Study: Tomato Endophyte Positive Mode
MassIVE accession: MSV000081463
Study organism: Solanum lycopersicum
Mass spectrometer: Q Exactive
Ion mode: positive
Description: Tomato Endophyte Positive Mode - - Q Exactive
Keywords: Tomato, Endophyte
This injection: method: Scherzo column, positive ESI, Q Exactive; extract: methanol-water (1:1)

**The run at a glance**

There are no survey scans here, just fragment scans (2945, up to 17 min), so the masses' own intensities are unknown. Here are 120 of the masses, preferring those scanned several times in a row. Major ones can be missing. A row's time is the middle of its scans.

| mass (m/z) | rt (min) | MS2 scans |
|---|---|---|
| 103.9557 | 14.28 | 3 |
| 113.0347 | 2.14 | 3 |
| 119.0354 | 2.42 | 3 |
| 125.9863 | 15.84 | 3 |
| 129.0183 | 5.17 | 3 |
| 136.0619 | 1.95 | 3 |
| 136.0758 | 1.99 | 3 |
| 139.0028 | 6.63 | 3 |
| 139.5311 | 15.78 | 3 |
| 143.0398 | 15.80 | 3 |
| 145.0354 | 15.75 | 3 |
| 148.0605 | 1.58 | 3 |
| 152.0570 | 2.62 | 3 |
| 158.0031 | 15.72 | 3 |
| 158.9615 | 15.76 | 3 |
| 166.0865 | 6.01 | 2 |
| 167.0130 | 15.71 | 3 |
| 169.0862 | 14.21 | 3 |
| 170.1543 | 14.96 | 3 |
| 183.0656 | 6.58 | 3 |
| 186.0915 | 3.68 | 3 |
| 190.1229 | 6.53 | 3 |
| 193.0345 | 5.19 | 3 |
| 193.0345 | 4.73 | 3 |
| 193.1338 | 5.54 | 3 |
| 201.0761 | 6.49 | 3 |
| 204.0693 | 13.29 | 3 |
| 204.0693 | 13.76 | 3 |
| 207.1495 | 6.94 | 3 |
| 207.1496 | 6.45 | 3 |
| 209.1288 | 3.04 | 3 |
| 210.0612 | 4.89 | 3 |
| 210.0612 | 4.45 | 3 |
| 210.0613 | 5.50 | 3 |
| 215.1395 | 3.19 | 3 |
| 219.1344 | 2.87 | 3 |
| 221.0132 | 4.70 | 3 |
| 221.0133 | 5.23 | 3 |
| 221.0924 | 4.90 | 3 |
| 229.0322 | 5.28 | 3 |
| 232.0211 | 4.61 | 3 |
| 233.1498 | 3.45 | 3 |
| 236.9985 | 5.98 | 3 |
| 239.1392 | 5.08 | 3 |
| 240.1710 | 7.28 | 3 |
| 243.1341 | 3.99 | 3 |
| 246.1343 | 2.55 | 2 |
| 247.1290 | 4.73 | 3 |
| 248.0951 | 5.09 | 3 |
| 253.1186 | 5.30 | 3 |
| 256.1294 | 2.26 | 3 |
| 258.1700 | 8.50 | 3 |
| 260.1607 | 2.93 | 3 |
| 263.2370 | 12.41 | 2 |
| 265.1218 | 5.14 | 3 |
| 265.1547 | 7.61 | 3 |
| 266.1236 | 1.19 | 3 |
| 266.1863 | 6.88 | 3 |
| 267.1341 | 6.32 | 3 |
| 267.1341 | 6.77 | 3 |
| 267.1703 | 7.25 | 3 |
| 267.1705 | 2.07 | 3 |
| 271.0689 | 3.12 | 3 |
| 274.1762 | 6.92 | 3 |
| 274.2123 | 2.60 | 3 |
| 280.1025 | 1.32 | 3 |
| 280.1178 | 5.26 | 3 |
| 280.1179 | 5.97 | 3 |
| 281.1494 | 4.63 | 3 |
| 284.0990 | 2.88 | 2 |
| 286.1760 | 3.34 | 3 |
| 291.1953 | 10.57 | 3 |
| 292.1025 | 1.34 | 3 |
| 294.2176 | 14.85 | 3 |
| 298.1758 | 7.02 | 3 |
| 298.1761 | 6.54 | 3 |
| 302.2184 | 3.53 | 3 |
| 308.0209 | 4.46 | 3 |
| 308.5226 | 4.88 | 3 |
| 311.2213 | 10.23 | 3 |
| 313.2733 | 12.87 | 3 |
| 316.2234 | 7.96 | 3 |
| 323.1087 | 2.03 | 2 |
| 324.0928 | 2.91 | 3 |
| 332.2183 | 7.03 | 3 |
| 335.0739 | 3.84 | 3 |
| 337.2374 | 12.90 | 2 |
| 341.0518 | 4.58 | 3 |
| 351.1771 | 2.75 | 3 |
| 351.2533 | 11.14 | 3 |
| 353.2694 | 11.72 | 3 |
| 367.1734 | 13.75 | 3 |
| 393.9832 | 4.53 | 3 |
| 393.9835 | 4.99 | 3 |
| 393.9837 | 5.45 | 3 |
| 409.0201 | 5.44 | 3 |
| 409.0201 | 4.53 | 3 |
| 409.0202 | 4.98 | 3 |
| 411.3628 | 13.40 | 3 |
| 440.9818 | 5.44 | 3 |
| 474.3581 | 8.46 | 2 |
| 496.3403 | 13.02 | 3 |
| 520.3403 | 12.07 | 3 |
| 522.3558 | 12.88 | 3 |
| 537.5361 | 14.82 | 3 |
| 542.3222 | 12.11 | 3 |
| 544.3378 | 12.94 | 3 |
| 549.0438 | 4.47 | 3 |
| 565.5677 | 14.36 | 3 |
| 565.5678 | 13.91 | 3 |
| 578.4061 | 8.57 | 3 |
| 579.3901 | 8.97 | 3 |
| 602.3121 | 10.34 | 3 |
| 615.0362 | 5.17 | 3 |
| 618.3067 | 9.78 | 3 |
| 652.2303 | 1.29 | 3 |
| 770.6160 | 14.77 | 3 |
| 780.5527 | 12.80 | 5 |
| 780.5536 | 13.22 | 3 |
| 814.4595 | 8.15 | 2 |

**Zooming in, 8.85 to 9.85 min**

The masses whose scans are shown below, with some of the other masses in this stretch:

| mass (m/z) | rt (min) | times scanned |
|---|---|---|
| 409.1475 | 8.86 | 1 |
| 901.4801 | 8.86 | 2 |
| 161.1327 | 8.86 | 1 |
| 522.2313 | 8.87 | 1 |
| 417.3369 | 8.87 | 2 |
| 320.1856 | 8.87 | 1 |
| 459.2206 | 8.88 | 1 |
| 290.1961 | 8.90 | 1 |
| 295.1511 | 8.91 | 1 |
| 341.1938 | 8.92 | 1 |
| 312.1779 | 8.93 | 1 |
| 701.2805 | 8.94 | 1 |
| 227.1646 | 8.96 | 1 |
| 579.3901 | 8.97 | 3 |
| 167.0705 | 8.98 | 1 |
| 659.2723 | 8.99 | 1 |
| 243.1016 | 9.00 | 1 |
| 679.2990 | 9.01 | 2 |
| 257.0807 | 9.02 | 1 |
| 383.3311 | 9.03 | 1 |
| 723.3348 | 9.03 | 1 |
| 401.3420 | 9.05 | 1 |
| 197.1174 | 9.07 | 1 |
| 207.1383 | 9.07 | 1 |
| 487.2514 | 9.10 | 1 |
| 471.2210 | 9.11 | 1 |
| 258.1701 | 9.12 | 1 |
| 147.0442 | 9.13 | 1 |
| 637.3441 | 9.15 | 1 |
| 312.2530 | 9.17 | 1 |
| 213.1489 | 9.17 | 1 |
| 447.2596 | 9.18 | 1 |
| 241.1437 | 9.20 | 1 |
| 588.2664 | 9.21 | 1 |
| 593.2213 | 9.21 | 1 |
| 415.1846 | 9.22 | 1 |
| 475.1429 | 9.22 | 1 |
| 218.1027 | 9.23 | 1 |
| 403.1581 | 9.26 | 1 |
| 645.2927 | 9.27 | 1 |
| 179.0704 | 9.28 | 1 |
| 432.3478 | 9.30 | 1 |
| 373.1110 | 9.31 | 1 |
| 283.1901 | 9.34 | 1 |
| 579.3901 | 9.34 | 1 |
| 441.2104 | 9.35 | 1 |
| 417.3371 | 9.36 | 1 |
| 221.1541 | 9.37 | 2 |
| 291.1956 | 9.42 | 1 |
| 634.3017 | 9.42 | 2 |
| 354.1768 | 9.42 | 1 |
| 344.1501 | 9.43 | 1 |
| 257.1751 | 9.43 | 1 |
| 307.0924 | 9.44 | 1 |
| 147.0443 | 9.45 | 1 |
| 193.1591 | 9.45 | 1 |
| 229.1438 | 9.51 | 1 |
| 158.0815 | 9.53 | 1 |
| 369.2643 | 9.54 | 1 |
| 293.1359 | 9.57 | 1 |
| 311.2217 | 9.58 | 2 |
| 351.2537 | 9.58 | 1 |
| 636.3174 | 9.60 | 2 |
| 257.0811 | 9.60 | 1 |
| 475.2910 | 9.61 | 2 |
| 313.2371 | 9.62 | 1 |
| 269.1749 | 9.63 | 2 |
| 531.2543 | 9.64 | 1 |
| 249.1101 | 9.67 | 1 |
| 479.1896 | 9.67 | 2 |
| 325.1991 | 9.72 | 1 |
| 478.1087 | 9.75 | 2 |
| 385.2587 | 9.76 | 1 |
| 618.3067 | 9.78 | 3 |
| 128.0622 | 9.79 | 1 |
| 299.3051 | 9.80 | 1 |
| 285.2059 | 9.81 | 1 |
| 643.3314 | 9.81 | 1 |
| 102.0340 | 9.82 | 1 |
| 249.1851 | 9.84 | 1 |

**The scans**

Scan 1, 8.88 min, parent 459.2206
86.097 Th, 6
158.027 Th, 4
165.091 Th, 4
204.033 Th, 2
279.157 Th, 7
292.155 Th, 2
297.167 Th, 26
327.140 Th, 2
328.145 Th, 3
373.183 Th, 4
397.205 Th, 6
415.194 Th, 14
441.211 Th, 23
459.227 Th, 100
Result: Mass differences fit H2O to 441.211, C6H10O5 to 297.167, C6H12O6 to 279.157. Fragments with one fitting formula: 86.097 C5H12N+. Possible markers: 86.097 (leucine or isoleucine immonium). Formula: undetermined. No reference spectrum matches.

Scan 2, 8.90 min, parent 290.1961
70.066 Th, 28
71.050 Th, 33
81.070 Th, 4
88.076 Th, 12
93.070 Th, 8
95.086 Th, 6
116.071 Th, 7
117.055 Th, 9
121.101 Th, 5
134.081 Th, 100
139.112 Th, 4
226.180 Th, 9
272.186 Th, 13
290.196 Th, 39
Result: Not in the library, but it fragments like 3-hydroxynonanoyl proline (CCCCCCC(O)CC(=O)N1CCCC1C(=O)O) offset by +18.0106 = +H2O. That gives C14H28NO5+. The link is tentative.
Fragment ions: 290.196 = C14H28NO5+ (precursor); 272.186 = C14H26NO4+ loss of H2O; 226.180 = C13H24NO2+ loss of CH2O2 + H2O; 139.112 = C9H15O+; 134.081 = C5H12NO3+; 121.101 = C9H13+; 116.071 = C5H10NO2+; 95.086 = C7H11+; 93.070 = C7H9+; 88.076 = C4H10NO+; 81.070 = C6H9+; 70.066 = C4H8N+

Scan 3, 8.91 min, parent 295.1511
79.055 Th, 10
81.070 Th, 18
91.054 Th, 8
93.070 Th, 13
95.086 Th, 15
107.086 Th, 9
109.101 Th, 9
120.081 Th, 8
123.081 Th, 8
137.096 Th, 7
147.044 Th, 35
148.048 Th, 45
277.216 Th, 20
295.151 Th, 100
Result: Fragments with one fitting formula: 137.096 C9H13O+, 123.081 C8H11O+, 120.081 C8H10N+, 109.101 C8H13+, 107.086 C8H11+, 95.086 C7H11+, 93.070 C7H9+, 91.054 C7H7+, 81.070 C6H9+, 79.055 C6H7+. Possible markers: 120.081 (phenylalanine immonium), 91.054 (benzyl or tropylium). Formula: undetermined. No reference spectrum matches.

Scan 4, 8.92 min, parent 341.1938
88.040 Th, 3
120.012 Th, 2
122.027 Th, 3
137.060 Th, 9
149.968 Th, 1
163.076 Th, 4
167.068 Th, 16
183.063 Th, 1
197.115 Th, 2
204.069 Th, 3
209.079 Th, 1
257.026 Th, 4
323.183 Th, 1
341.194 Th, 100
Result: Fragments with one fitting formula: 88.040 C3H6NO2+. Formula: undetermined. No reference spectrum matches.

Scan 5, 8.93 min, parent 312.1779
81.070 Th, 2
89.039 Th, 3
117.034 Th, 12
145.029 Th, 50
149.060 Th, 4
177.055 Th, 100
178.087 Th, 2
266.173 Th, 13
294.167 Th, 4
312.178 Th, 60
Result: Composition C14H27NNaO5+; not identified further. Another ion of the same compound would help confirm this.

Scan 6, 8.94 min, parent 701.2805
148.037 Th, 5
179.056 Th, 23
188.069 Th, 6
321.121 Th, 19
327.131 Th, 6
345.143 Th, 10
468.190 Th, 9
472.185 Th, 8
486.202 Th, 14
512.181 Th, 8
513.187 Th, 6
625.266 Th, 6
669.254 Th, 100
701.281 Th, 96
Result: C35H42N4NaO10+; most likely C35H42N4O10 as [M+Na]+. No structure assigned.
Fragment ions: 701.281 = C35H42N4NaO10+ (precursor); 669.254 = C34H38N4NaO9+ loss of CH4O; 472.185 = C25H27N3NaO5+; 468.190 = C26H27N3NaO4+; 345.143 = C16H22N2NaO5+; 321.121 = C17H18N2NaO3+; 188.069 = C9H11NNaO2+; 179.056 = C6H11O6+; 148.037 = C6H7NNaO2+
Structure candidates for C35H42N4O10 [M+Na]+, most likely first: Hv-NCC-1, COC(=O)C1C(=O)c2c([nH]c(Cc3[nH]c(C=O)c(C)c3CCO)c2C)C1c1[nH]c(CC2NC(=O)C(C(O)CO)=C2C)c(C)c1CCC(=O)O: 40%; none of these: 60%

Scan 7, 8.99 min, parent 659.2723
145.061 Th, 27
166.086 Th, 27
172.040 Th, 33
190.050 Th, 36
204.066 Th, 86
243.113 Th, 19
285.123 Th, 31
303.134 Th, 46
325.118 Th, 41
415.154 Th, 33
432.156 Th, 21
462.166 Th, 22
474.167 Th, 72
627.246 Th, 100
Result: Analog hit: Ep-PxB-6 | C=CC1=C(C)C(=Cc2[nH]c(C3c4[nH]c(Cc5[nH]c(C=O)c(C)c5CCO)c(C)c4C(=O)C3C(=O)OC)c(CCC(=O)O)c2C)NC1=O | [M+H]+ | delta +15.9949 | +O. That gives C35H38N4O9 ([M+H]+). Reads as an extra oxygen (hydroxylated or oxidized form). The link is tentative.
Fragment ions: 627.246 = C34H35N4O8+ loss of CH4O; 474.167 = C26H24N3O6+; 462.166 = C25H24N3O6+; 432.156 = C24H22N3O5+; 415.154 = C26H23O5+; 325.118 = C18H17N2O4+; 303.134 = C16H19N2O4+; 285.123 = C16H17N2O3+; 243.113 = C14H15N2O2+; 204.066 = C11H10NO3+; 190.050 = C10H8NO3+; 172.040 = C10H6NO2+; 166.086 = C9H12NO2+

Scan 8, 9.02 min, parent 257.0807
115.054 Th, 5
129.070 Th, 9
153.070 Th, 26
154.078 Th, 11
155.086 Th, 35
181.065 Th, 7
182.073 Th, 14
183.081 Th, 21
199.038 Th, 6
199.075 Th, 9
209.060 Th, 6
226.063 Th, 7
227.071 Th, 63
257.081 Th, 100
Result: Composition C15H13O4+; not identified further.
Fragment ions: 257.081 = C15H13O4+ (precursor); 227.071 = C14H11O3+ loss of CH2O; 226.063 = C14H10O3+•; 209.060 = C14H9O2+ loss of CH4O2; 199.075 = C13H11O2+ loss of C2H2O2; 183.081 = C13H11O+ loss of C2H2O3; 182.073 = C13H10O+•; 181.065 = C13H9O+ loss of C2H4O3; 155.086 = C12H11+; 154.078 = C12H10+•; 153.070 = C12H9+; 129.070 = C10H9+; 115.054 = C9H7+

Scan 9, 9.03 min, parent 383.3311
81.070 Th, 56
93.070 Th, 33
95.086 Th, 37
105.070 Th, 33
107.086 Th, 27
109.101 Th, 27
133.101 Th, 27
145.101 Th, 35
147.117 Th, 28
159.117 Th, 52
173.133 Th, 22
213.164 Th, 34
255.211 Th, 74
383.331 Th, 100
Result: Composition C27H43O+; not identified further. Class: Steroids and steroid derivatives.
Fragment ions: 383.331 = C27H43O+ (precursor); 255.211 = C19H27+; 213.164 = C16H21+; 173.133 = C13H17+; 159.117 = C12H15+; 147.117 = C11H15+; 145.101 = C11H13+; 133.101 = C10H13+; 109.101 = C8H13+; 107.086 = C8H11+; 105.070 = C8H9+; 95.086 = C7H11+; 93.070 = C7H9+; 81.070 = C6H9+

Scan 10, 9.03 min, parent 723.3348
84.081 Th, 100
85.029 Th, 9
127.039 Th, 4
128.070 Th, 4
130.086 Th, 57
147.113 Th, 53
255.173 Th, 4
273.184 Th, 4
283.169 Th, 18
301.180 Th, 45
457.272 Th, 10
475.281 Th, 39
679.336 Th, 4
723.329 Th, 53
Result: Fragments with one fitting formula: 147.113 C6H15N2O2+, 130.086 C6H12NO2+, 85.029 C4H5O2+, 84.081 C5H10N+. Possible markers: 84.081 (lysine or pipecolate immonium). Formula: undetermined. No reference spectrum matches.

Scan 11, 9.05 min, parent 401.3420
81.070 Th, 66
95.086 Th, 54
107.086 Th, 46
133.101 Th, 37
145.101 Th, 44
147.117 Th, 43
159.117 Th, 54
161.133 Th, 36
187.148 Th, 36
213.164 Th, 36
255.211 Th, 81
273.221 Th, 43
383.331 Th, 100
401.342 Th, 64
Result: Composition C27H45O2+; not identified further.
Fragment ions: 401.342 = C27H45O2+ (precursor); 383.331 = C27H43O+ loss of H2O; 273.221 = C19H29O+; 255.211 = C19H27+; 213.164 = C16H21+; 187.148 = C14H19+; 161.133 = C12H17+; 159.117 = C12H15+; 147.117 = C11H15+; 145.101 = C11H13+; 133.101 = C10H13+; 107.086 = C8H11+; 95.086 = C7H11+; 81.070 = C6H9+

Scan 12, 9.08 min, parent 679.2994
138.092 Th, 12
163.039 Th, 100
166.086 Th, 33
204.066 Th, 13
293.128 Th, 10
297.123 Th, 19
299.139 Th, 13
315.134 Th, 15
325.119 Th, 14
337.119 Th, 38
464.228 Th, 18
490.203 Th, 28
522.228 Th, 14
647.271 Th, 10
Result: Elutes with scan 6, and together they fit one molecule, C35H42N4O10, as [M+Na]+ there and [M+H]+ here. [M+H]+ of C35H42N4O10; best candidate, uncertain: Hv-NCC-1, COC(=O)C1C(=O)c2c([nH]c(Cc3[nH]c(C=O)c(C)c3CCO)c2C)C1c1[nH]c(CC2NC(=O)C(C(O)CO)=C2C)c(C)c1CCC(=O)O. Class: Tetrapyrroles and derivatives.
Fragment ions: 647.271 = C34H39N4O9+ loss of CH4O; 522.228 = C33H32NO5+; 490.203 = C32H28NO4+; 464.228 = C24H34NO8+; 337.119 = C19H17N2O4+; 325.119 = C18H17N2O4+; 315.134 = C17H19N2O4+; 299.139 = C17H19N2O3+; 297.123 = C17H17N2O3+; 293.128 = C18H17N2O2+; 204.066 = C11H10NO3+; 166.086 = C9H12NO2+; 163.039 = C9H7O3+; 138.092 = C8H12NO+
Structure candidates for C35H42N4O10 [M+H]+, most likely first: Hv-NCC-1, COC(=O)C1C(=O)c2c([nH]c(Cc3[nH]c(C=O)c(C)c3CCO)c2C)C1c1[nH]c(CC2NC(=O)C(C(O)CO)=C2C)c(C)c1CCC(=O)O: 57%; none of these: 43%

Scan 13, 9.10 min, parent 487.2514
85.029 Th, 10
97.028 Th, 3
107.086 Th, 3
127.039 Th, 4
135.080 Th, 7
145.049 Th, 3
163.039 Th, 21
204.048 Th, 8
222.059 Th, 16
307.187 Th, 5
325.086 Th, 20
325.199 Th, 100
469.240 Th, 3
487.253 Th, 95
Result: C22H40NaO10+; most likely C22H40O10 as [M+Na]+. No structure assigned.
Fragment ions: 487.253 = C22H40NaO10+ (precursor); 325.199 = C16H30NaO5+; 307.187 = C16H28NaO4+; 163.039 = C9H7O3+; 135.080 = C9H11O+; 127.039 = C6H7O3+; 85.029 = C4H5O2+

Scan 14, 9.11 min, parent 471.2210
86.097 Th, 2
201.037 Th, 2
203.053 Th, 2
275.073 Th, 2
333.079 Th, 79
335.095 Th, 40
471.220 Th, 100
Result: C21H36NaO10+; most likely C21H36O10 as [M+Na]+. No structure assigned.
Fragment ions: 471.220 = C21H36NaO10+ (precursor); 335.095 = C11H20NaO10+; 333.079 = C11H18NaO10+
Structure candidates for C21H36O10 [M+Na]+, most likely first: CC(C)=CCCC(C)=CCOC1OC(COC2OC(CO)C(O)C2O)C(O)C(O)C1O: 9%; Linalyl beta-vicianoside, C=CC(C)(CCC=C(C)C)OC1OC(COC2OCC(O)C(O)C2O)C(O)C(O)C1O: 6%; C=CC(C)(CCC=C(C)C)OC1OC(COC2OC(CO)C(O)C2O)C(O)C(O)C1O: 5%; C=CC(C)(CCC=C(C)C)OC1OC(COC2OCC(O)(CO)C2O)C(O)C(O)C1O: 4%; none of these: 76%

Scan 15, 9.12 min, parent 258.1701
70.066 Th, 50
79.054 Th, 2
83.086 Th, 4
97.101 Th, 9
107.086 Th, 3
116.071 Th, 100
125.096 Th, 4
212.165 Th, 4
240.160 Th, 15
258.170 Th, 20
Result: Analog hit: 3-hydroxyundecanoyl proline | CCCCCCCCC(O)CC(=O)N1CCCC1C(=O)O | [M+H]+ | delta -42.0470 | -C3H6. Formula C13H23NO4, [M+H]+. Most simply C3H6 fewer (shorter chain), position undetermined.
Fragment ions: 258.170 = C13H24NO4+ (precursor); 240.160 = C13H22NO3+ loss of H2O; 212.165 = C12H22NO2+ loss of CH2O2; 125.096 = C8H13O+; 116.071 = C5H10NO2+; 107.086 = C8H11+; 97.101 = C7H13+; 83.086 = C6H11+; 79.054 = C6H7+; 70.066 = C4H8N+

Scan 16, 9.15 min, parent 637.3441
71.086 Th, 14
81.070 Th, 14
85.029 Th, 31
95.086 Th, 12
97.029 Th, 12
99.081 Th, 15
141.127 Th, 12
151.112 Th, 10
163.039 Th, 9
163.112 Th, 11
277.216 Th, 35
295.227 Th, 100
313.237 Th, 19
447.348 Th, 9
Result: Composition C30H53O14+; not identified further.
Fragment ions: 447.348 = C28H47O4+; 313.237 = C18H33O4+; 295.227 = C18H31O3+; 277.216 = C18H29O2+; 163.112 = C11H15O+; 163.039 = C9H7O3+; 151.112 = C10H15O+; 141.127 = C9H17O+; 99.081 = C6H11O+; 97.029 = C5H5O2+; 95.086 = C7H11+; 85.029 = C4H5O2+; 81.070 = C6H9+; 71.086 = C5H11+

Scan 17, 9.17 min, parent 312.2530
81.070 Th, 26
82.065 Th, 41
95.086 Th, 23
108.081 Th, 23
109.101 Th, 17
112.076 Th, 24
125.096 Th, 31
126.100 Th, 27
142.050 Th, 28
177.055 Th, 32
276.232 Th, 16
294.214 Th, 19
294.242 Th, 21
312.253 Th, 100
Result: Ion formula probably C18H34NO3+. A better scan would help confirm this.
Fragment ions: 312.253 = C18H34NO3+ (precursor); 294.242 = C18H32NO2+ loss of H2O; 276.232 = C18H30NO+ loss of 2 H2O; 142.050 = C6H8NO3+; 125.096 = C8H13O+; 112.076 = C6H10NO+; 109.101 = C8H13+; 108.081 = C7H10N+; 95.086 = C7H11+; 82.065 = C5H8N+; 81.070 = C6H9+

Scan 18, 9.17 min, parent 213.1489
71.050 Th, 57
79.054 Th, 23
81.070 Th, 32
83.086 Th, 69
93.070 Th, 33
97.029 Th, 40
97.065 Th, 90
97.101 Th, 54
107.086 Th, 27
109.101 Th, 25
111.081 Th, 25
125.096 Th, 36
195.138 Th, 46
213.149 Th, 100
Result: Composition C12H21O3+; not identified further.
Fragment ions: 213.149 = C12H21O3+ (precursor); 195.138 = C12H19O2+ loss of H2O; 125.096 = C8H13O+ loss of C4H8O2; 111.081 = C7H11O+; 109.101 = C8H13+; 107.086 = C8H11+; 97.101 = C7H13+; 97.065 = C6H9O+; 97.029 = C5H5O2+; 93.070 = C7H9+; 83.086 = C6H11+; 81.070 = C6H9+; 79.054 = C6H7+; 71.050 = C4H7O+

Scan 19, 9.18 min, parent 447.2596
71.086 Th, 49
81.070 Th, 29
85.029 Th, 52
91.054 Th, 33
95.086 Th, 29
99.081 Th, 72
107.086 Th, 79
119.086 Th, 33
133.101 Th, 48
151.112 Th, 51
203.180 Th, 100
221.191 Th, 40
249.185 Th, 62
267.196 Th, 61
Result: Ion formula probably C22H39O9+.
Fragment ions: 267.196 = C16H27O3+; 249.185 = C16H25O2+; 221.191 = C15H25O+; 203.180 = C15H23+; 151.112 = C10H15O+; 133.101 = C10H13+; 119.086 = C9H11+; 107.086 = C8H11+; 99.081 = C6H11O+; 95.086 = C7H11+; 91.054 = C7H7+; 85.029 = C4H5O2+; 81.070 = C6H9+; 71.086 = C5H11+

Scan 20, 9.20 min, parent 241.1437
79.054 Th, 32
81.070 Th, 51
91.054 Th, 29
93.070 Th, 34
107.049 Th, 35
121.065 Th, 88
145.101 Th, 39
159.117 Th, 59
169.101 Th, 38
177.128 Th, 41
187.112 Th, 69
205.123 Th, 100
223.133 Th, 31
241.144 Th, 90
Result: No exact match. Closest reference: Isolactarorufin, CC1(C)CC2C(C1)C(C)(O)C13CC1(COC3=O)C2O ([M+H]+ 267.1591), shifted by -26.0157 (-C2H2). Ion C13H21O4+, neutral C13H20O4. Treat the relationship as a lead only.
Fragment ions: 241.144 = C13H21O4+ (precursor); 223.133 = C13H19O3+ loss of H2O; 205.123 = C13H17O2+ loss of 2 H2O; 187.112 = C13H15O+ loss of 3 H2O; 177.128 = C12H17O+ loss of CH2O2 + H2O; 169.101 = C13H13+; 159.117 = C12H15+; 145.101 = C11H13+; 121.065 = C8H9O+; 107.049 = C7H7O+; 93.070 = C7H9+; 91.054 = C7H7+; 81.070 = C6H9+; 79.054 = C6H7+

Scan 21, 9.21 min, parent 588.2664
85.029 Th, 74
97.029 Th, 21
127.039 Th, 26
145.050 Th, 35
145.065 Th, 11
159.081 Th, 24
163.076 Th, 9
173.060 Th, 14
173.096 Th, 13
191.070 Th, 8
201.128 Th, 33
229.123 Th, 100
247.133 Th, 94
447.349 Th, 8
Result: C27H42NO13+; most likely C27H38O13 as [M+NH4]+. No structure assigned.
Fragment ions: 247.133 = C15H19O3+; 229.123 = C15H17O2+; 201.128 = C14H17O+; 191.070 = C11H11O3+; 173.096 = C12H13O+; 173.060 = C11H9O2+; 163.076 = C10H11O2+; 159.081 = C11H11O+; 145.065 = C10H9O+; 145.050 = C6H9O4+; 127.039 = C6H7O3+; 97.029 = C5H5O2+; 85.029 = C4H5O2+

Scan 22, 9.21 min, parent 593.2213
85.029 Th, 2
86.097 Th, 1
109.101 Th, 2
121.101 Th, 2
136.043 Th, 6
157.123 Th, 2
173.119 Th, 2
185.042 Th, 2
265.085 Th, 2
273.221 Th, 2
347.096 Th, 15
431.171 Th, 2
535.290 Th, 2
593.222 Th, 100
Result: Appears at about the same time as scan 21, and together they fit one molecule, C27H38O13, as [M+NH4]+ there and [M+Na]+ here. So this ion is probably C27H38NaO13+.
Fragment ions: 593.222 = C27H38NaO13+ (precursor); 431.171 = C23H27O8+; 347.096 = C12H20NaO10+; 273.221 = C19H29O+; 265.085 = C17H13O3+; 185.042 = C6H10NaO5+; 157.123 = C9H17O2+; 121.101 = C9H13+; 109.101 = C8H13+; 85.029 = C4H5O2+

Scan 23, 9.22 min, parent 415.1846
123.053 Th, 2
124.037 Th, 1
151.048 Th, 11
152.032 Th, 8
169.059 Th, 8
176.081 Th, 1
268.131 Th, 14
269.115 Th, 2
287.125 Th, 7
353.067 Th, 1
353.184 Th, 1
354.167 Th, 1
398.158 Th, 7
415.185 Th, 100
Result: C20H28N2NaO6+; most likely C20H28N2O6 as [M+Na]+. No structure assigned.
Fragment ions: 415.185 = C20H28N2NaO6+ (precursor); 398.158 = C20H25NNaO6+ loss of NH3; 354.167 = C19H25NNaO4+ loss of CH3NO2; 353.184 = C19H26N2NaO3+ loss of CH2O3; 269.115 = C15H18NaO3+; 268.131 = C15H19NNaO2+; 169.059 = C5H10N2NaO3+; 152.032 = C5H7NNaO3+; 151.048 = C5H8N2NaO2+; 124.037 = C4H7NNaO2+; 123.053 = C4H8N2NaO+
Structure candidates for C20H28N2O6 [M+Na]+, most likely first: CC(C=CC1(O)C(C)=CC(=O)CC1(C)C)=CC(=O)NC(CCC(N)=O)C(=O)O: 45%; none of these: 55%

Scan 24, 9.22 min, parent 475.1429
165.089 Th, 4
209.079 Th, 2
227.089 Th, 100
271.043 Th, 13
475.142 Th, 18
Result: C18H28NaO13+; most likely C18H28O13 as [M+Na]+. No structure assigned.
Fragment ions: 475.142 = C18H28NaO13+ (precursor); 271.043 = C9H12NaO8+; 227.089 = C9H16NaO5+; 165.089 = C8H14NaO2+

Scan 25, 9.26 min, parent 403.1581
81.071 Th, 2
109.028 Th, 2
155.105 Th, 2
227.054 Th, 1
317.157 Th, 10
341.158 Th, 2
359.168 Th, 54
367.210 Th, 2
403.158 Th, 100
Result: C16H28NaO10+; most likely C16H28O10 as [M+Na]+. No structure assigned.
Fragment ions: 403.158 = C16H28NaO10+ (precursor); 359.168 = C15H28NaO8+ loss of CO2; 317.157 = C13H26NaO7+ loss of C3H2O3

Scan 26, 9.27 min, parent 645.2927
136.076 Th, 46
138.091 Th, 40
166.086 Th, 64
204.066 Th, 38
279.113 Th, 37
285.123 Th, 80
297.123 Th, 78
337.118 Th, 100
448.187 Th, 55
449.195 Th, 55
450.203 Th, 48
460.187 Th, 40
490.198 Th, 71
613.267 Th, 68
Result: C35H41N4O8+; most likely C35H40N4O8 as [M+H]+. No structure assigned.
Fragment ions: 613.267 = C34H37N4O7+ loss of CH4O; 490.198 = C27H28N3O6+; 460.187 = C26H26N3O5+; 450.203 = C25H28N3O5+; 448.187 = C25H26N3O5+; 337.118 = C19H17N2O4+; 297.123 = C17H17N2O3+; 285.123 = C16H17N2O3+; 279.113 = C17H15N2O2+; 204.066 = C11H10NO3+; 166.086 = C9H12NO2+; 138.091 = C8H12NO+; 136.076 = C8H10NO+

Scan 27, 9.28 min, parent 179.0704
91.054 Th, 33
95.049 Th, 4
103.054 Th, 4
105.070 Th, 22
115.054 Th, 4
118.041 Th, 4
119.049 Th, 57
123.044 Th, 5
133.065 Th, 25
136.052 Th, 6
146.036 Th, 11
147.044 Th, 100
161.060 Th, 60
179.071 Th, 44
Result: Neutral formula C10H10O3 ([M+H]+); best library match Coniferyl aldehyde, SMILES COc1cc(C=CC=O)ccc1O.
Fragment ions: 179.071 = C10H11O3+ (precursor); 161.060 = C10H9O2+ loss of H2O; 147.044 = C9H7O2+ coumaroyl acylium; 146.036 = C9H6O2+•; 133.065 = C9H9O+ loss of CH2O2; 123.044 = C7H7O2+ (*c1ccc(O)c(OC)c1); 119.049 = C8H7O+ loss of C2H4O2; 115.054 = C9H7+ loss of CH2O2 + H2O; 105.070 = C8H9+ loss of C2H2O3; 103.054 = C8H7+ loss of C2H4O3; 95.049 = C6H7O+ loss of C4H4O2; 91.054 = C7H7+ benzyl/tropylium

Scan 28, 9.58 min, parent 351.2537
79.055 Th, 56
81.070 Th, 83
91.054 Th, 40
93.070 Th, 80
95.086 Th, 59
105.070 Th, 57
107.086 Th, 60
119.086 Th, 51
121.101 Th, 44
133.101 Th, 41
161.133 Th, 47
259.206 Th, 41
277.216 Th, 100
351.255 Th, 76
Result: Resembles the [M+H]+ spectrum of FA 18:3;O (m/z 295.2268); the precursor differs by +C3H4O. Formula C21H34O4, [M+H]+. The scaffold is a hypothesis.
Fragment ions: 351.255 = C21H35O4+ (precursor); 277.216 = C18H29O2+ loss of C3H6O2; 259.206 = C18H27O+ loss of C3H8O3; 161.133 = C12H17+; 133.101 = C10H13+; 121.101 = C9H13+; 119.086 = C9H11+; 107.086 = C8H11+; 105.070 = C8H9+; 95.086 = C7H11+; 93.070 = C7H9+; 91.054 = C7H7+; 81.070 = C6H9+; 79.055 = C6H7+

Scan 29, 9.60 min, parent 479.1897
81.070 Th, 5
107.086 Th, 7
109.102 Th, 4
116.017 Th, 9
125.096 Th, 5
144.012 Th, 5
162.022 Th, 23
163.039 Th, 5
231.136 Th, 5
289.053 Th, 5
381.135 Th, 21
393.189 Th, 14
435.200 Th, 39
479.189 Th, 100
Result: C22H32NaO10+; most likely C22H32O10 as [M+Na]+. No structure assigned.
Fragment ions: 479.189 = C22H32NaO10+ (precursor); 435.200 = C21H32NaO8+ loss of CO2; 393.189 = C19H30NaO7+ loss of C3H2O3; 289.053 = C9H14NaO9+; 231.136 = C13H20NaO2+; 163.039 = C9H7O3+; 125.096 = C8H13O+; 109.102 = C8H13+; 107.086 = C8H11+; 81.070 = C6H9+
Structure candidates for C22H32O10 [M+Na]+, most likely first: CC1=CC(=O)CC(C)(C)C1C=CC(C)OC1OC(COC(=O)CC(=O)O)C(O)C(O)C1O (in silico): 10%; none of these: 90%

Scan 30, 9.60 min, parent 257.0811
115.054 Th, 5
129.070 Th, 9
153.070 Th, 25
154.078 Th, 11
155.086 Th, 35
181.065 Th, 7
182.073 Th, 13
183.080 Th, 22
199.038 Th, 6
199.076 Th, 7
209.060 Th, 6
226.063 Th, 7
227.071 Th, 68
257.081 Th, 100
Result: Composition C15H13O4+; not identified further.
Fragment ions: 257.081 = C15H13O4+ (precursor); 227.071 = C14H11O3+ loss of CH2O; 226.063 = C14H10O3+•; 209.060 = C14H9O2+ loss of CH4O2; 199.076 = C13H11O2+ loss of C2H2O2; 183.080 = C13H11O+ loss of C2H2O3; 182.073 = C13H10O+•; 181.065 = C13H9O+ loss of C2H4O3; 155.086 = C12H11+; 154.078 = C12H10+•; 153.070 = C12H9+; 129.070 = C10H9+; 115.054 = C9H7+

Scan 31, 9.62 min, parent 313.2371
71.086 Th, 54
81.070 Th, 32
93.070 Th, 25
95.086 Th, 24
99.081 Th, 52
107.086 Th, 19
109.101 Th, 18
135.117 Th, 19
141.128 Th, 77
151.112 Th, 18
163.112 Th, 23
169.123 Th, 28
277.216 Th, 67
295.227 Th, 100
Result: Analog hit: FA 18:2;O | [M+H]+ | delta +15.9949 | +O. Likely C18H32O4, observed as [M+H]+. Suggests an extra oxygen (hydroxylated or oxidized form). The formula is firmer than the structure.
Fragment ions: 295.227 = C18H31O3+ loss of H2O; 277.216 = C18H29O2+ loss of 2 H2O; 169.123 = C10H17O2+; 163.112 = C11H15O+; 151.112 = C10H15O+; 135.117 = C10H15+; 109.101 = C8H13+; 107.086 = C8H11+; 99.081 = C6H11O+; 95.086 = C7H11+; 93.070 = C7H9+; 81.070 = C6H9+; 71.086 = C5H11+

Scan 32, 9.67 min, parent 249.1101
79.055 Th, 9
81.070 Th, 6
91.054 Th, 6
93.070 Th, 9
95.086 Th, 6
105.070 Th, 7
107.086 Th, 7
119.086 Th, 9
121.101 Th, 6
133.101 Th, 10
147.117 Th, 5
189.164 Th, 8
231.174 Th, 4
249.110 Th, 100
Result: C12H18NaO4+; most likely C12H18O4 as [M+Na]+. No structure assigned.
Fragment ions: 249.110 = C12H18NaO4+ (precursor); 147.117 = C11H15+; 133.101 = C10H13+; 121.101 = C9H13+; 119.086 = C9H11+; 107.086 = C8H11+; 105.070 = C8H9+; 95.086 = C7H11+; 93.070 = C7H9+; 91.054 = C7H7+; 81.070 = C6H9+; 79.055 = C6H7+

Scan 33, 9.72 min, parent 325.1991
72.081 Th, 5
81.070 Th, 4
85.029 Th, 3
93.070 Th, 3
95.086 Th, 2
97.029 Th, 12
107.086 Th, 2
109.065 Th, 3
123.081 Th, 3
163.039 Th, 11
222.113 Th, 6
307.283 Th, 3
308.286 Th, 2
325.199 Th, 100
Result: C16H30NaO5+; most likely C16H30O5 as [M+Na]+. No structure assigned.
Fragment ions: 325.199 = C16H30NaO5+ (precursor); 123.081 = C8H11O+; 109.065 = C7H9O+; 107.086 = C8H11+; 97.029 = C5H5O2+; 95.086 = C7H11+; 93.070 = C7H9+; 85.029 = C4H5O2+; 81.070 = C6H9+

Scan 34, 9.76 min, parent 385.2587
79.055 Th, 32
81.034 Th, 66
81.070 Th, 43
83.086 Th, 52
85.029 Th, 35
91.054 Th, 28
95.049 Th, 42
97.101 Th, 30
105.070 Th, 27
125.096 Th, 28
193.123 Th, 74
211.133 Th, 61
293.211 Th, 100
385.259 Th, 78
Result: Composition C21H37O6+; not identified further.
Fragment ions: 385.259 = C21H37O6+ (precursor); 293.211 = C18H29O3+ loss of C3H8O3; 211.133 = C12H19O3+; 193.123 = C12H17O2+; 125.096 = C8H13O+; 105.070 = C8H9+; 97.101 = C7H13+; 95.049 = C6H7O+; 91.054 = C7H7+; 85.029 = C4H5O2+; 83.086 = C6H11+; 81.070 = C6H9+; 81.034 = C5H5O+; 79.055 = C6H7+

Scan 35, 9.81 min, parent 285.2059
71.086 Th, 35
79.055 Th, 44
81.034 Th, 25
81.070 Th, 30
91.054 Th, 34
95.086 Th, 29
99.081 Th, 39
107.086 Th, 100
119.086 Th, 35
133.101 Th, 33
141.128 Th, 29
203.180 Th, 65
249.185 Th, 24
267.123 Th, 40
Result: C16H29O4+; most likely C16H28O4 as [M+H]+. No structure assigned.
Fragment ions: 249.185 = C16H25O2+ loss of 2 H2O; 203.180 = C15H23+; 141.128 = C9H17O+; 133.101 = C10H13+; 119.086 = C9H11+; 107.086 = C8H11+; 99.081 = C6H11O+; 95.086 = C7H11+; 91.054 = C7H7+; 81.070 = C6H9+; 81.034 = C5H5O+; 79.055 = C6H7+; 71.086 = C5H11+

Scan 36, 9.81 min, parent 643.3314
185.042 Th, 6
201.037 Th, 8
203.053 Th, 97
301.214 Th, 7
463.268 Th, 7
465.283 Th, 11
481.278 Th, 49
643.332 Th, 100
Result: C30H52NaO13+; most likely C30H52O13 as [M+Na]+. No structure assigned.
Fragment ions: 643.332 = C30H52NaO13+ (precursor); 481.278 = C24H42NaO8+; 463.268 = C24H40NaO7+; 301.214 = C18H30NaO2+; 203.053 = C6H12NaO6+; 201.037 = C6H10NaO6+; 185.042 = C6H10NaO5+
Structure candidates for C30H52O13 [M+Na]+, most likely first: CCCCCC=CCC=CCCCCCCCC(=O)OC1(OC2(CO)OC(CO)C(O)C2O)OC(CO)C(O)C(O)C1O: 17%; none of these: 83%

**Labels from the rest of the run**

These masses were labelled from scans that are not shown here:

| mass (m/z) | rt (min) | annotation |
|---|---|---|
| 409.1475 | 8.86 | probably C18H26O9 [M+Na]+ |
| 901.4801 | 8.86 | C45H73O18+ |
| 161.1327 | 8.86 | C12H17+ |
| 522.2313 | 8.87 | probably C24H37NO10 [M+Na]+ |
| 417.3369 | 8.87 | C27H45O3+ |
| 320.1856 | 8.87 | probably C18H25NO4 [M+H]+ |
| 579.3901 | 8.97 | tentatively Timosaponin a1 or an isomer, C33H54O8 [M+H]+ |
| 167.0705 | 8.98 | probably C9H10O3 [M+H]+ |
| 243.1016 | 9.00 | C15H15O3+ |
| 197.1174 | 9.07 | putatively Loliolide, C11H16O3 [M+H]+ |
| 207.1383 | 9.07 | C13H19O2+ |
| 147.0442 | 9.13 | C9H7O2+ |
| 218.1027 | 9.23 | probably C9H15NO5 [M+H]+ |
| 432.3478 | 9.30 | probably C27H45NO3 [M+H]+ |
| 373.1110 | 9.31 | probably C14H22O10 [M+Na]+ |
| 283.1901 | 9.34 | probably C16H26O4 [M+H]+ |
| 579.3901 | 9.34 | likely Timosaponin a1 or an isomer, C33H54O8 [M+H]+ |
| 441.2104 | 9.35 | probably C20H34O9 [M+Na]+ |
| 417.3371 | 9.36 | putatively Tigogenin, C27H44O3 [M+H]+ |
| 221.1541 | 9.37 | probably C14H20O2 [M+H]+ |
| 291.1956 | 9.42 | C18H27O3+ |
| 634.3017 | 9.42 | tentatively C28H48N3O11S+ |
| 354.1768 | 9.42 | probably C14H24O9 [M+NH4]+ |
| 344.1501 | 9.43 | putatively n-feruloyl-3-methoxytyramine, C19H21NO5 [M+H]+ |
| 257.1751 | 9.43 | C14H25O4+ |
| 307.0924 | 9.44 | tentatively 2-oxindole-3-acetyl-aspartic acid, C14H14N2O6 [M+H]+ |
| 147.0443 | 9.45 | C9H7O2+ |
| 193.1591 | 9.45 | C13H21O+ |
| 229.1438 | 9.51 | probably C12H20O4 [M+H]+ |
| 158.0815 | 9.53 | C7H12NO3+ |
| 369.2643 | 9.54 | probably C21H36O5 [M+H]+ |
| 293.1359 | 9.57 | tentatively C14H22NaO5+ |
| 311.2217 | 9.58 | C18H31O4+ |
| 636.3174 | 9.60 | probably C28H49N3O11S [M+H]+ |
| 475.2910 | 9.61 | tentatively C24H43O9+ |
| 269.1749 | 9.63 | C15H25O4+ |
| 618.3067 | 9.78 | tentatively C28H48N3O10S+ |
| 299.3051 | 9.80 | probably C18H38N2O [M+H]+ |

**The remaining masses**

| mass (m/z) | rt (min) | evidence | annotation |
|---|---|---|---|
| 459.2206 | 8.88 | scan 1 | not assigned |
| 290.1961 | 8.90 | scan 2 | C14H28NO5+ |
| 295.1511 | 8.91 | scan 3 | not assigned |
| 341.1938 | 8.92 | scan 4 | not assigned |
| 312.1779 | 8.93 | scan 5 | probably C14H27NNaO5+ |
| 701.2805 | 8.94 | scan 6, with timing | probably [M+Na]+ of the molecule that gives 679.2990 (tentatively Hv-NCC-1) |
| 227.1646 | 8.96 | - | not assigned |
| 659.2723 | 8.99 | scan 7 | probably C35H38N4O9 [M+H]+ |
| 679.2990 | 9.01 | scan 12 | tentatively Hv-NCC-1, C35H42N4O10 [M+H]+ |
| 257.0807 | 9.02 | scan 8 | C15H13O4+ |
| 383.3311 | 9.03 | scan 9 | C27H43O+ |
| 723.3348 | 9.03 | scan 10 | not assigned |
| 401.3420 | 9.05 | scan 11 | C27H45O2+ |
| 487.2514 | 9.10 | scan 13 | probably C22H40O10 [M+Na]+ |
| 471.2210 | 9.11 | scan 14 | probably C21H36O10 [M+Na]+ |
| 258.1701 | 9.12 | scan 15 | probably C13H23NO4 [M+H]+ |
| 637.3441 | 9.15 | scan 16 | C30H53O14+ |
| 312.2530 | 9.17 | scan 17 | tentatively C18H34NO3+ |
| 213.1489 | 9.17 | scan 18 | C12H21O3+ |
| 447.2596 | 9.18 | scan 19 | tentatively C22H39O9+ |
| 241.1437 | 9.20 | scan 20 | probably C13H20O4 [M+H]+ |
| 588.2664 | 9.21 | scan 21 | probably C27H38O13 [M+NH4]+ |
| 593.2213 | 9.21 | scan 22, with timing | probably [M+Na]+ of the molecule that gives 588.2664 (C27H38O13) |
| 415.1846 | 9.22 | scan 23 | probably C20H28N2O6 [M+Na]+ |
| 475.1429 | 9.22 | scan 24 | probably C18H28O13 [M+Na]+ |
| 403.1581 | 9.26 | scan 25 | probably C16H28O10 [M+Na]+ |
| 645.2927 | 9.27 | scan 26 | probably C35H40N4O8 [M+H]+ |
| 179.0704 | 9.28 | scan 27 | putatively Coniferyl aldehyde, C10H10O3 [M+H]+ |
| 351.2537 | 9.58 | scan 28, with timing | probably [M+H-H2O]+ of the molecule that gives 369.2643 (C21H36O5) |
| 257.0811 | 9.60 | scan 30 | C15H13O4+ |
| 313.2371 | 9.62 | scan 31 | probably C18H32O4 [M+H]+ |
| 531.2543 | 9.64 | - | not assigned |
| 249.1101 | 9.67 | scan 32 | probably C12H18O4 [M+Na]+ |
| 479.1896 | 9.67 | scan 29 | probably C22H32O10 [M+Na]+ |
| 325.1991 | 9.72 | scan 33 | probably C16H30O5 [M+Na]+ |
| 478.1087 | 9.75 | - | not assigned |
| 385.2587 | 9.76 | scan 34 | C21H37O6+ |
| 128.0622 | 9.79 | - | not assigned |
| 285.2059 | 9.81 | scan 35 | probably C16H28O4 [M+H]+ |
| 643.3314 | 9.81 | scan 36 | probably C30H52O13 [M+Na]+ |
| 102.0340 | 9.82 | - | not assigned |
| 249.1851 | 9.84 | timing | probably [M+H-2H2O]+ of the molecule that gives 285.2059 (C16H28O4) |

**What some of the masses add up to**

- At 9.01 min, 2 masses probably come from one molecule, tentatively Hv-NCC-1 (C35H42N4O10): 679.2990 [M+H]+ and 701.2805 [M+Na]+.
- At 9.21 min, 2 masses probably come from one molecule, C27H38O13: 588.2664 [M+NH4]+ and 593.2213 [M+Na]+.
- At 9.54 min, 2 masses probably come from one molecule, C21H36O5: 369.2643 [M+H]+ and 351.2537 [M+H-H2O]+.
- At 9.81 min, 2 masses probably come from one molecule, C16H28O4: 285.2059 [M+H]+ and 249.1851 [M+H-2H2O]+.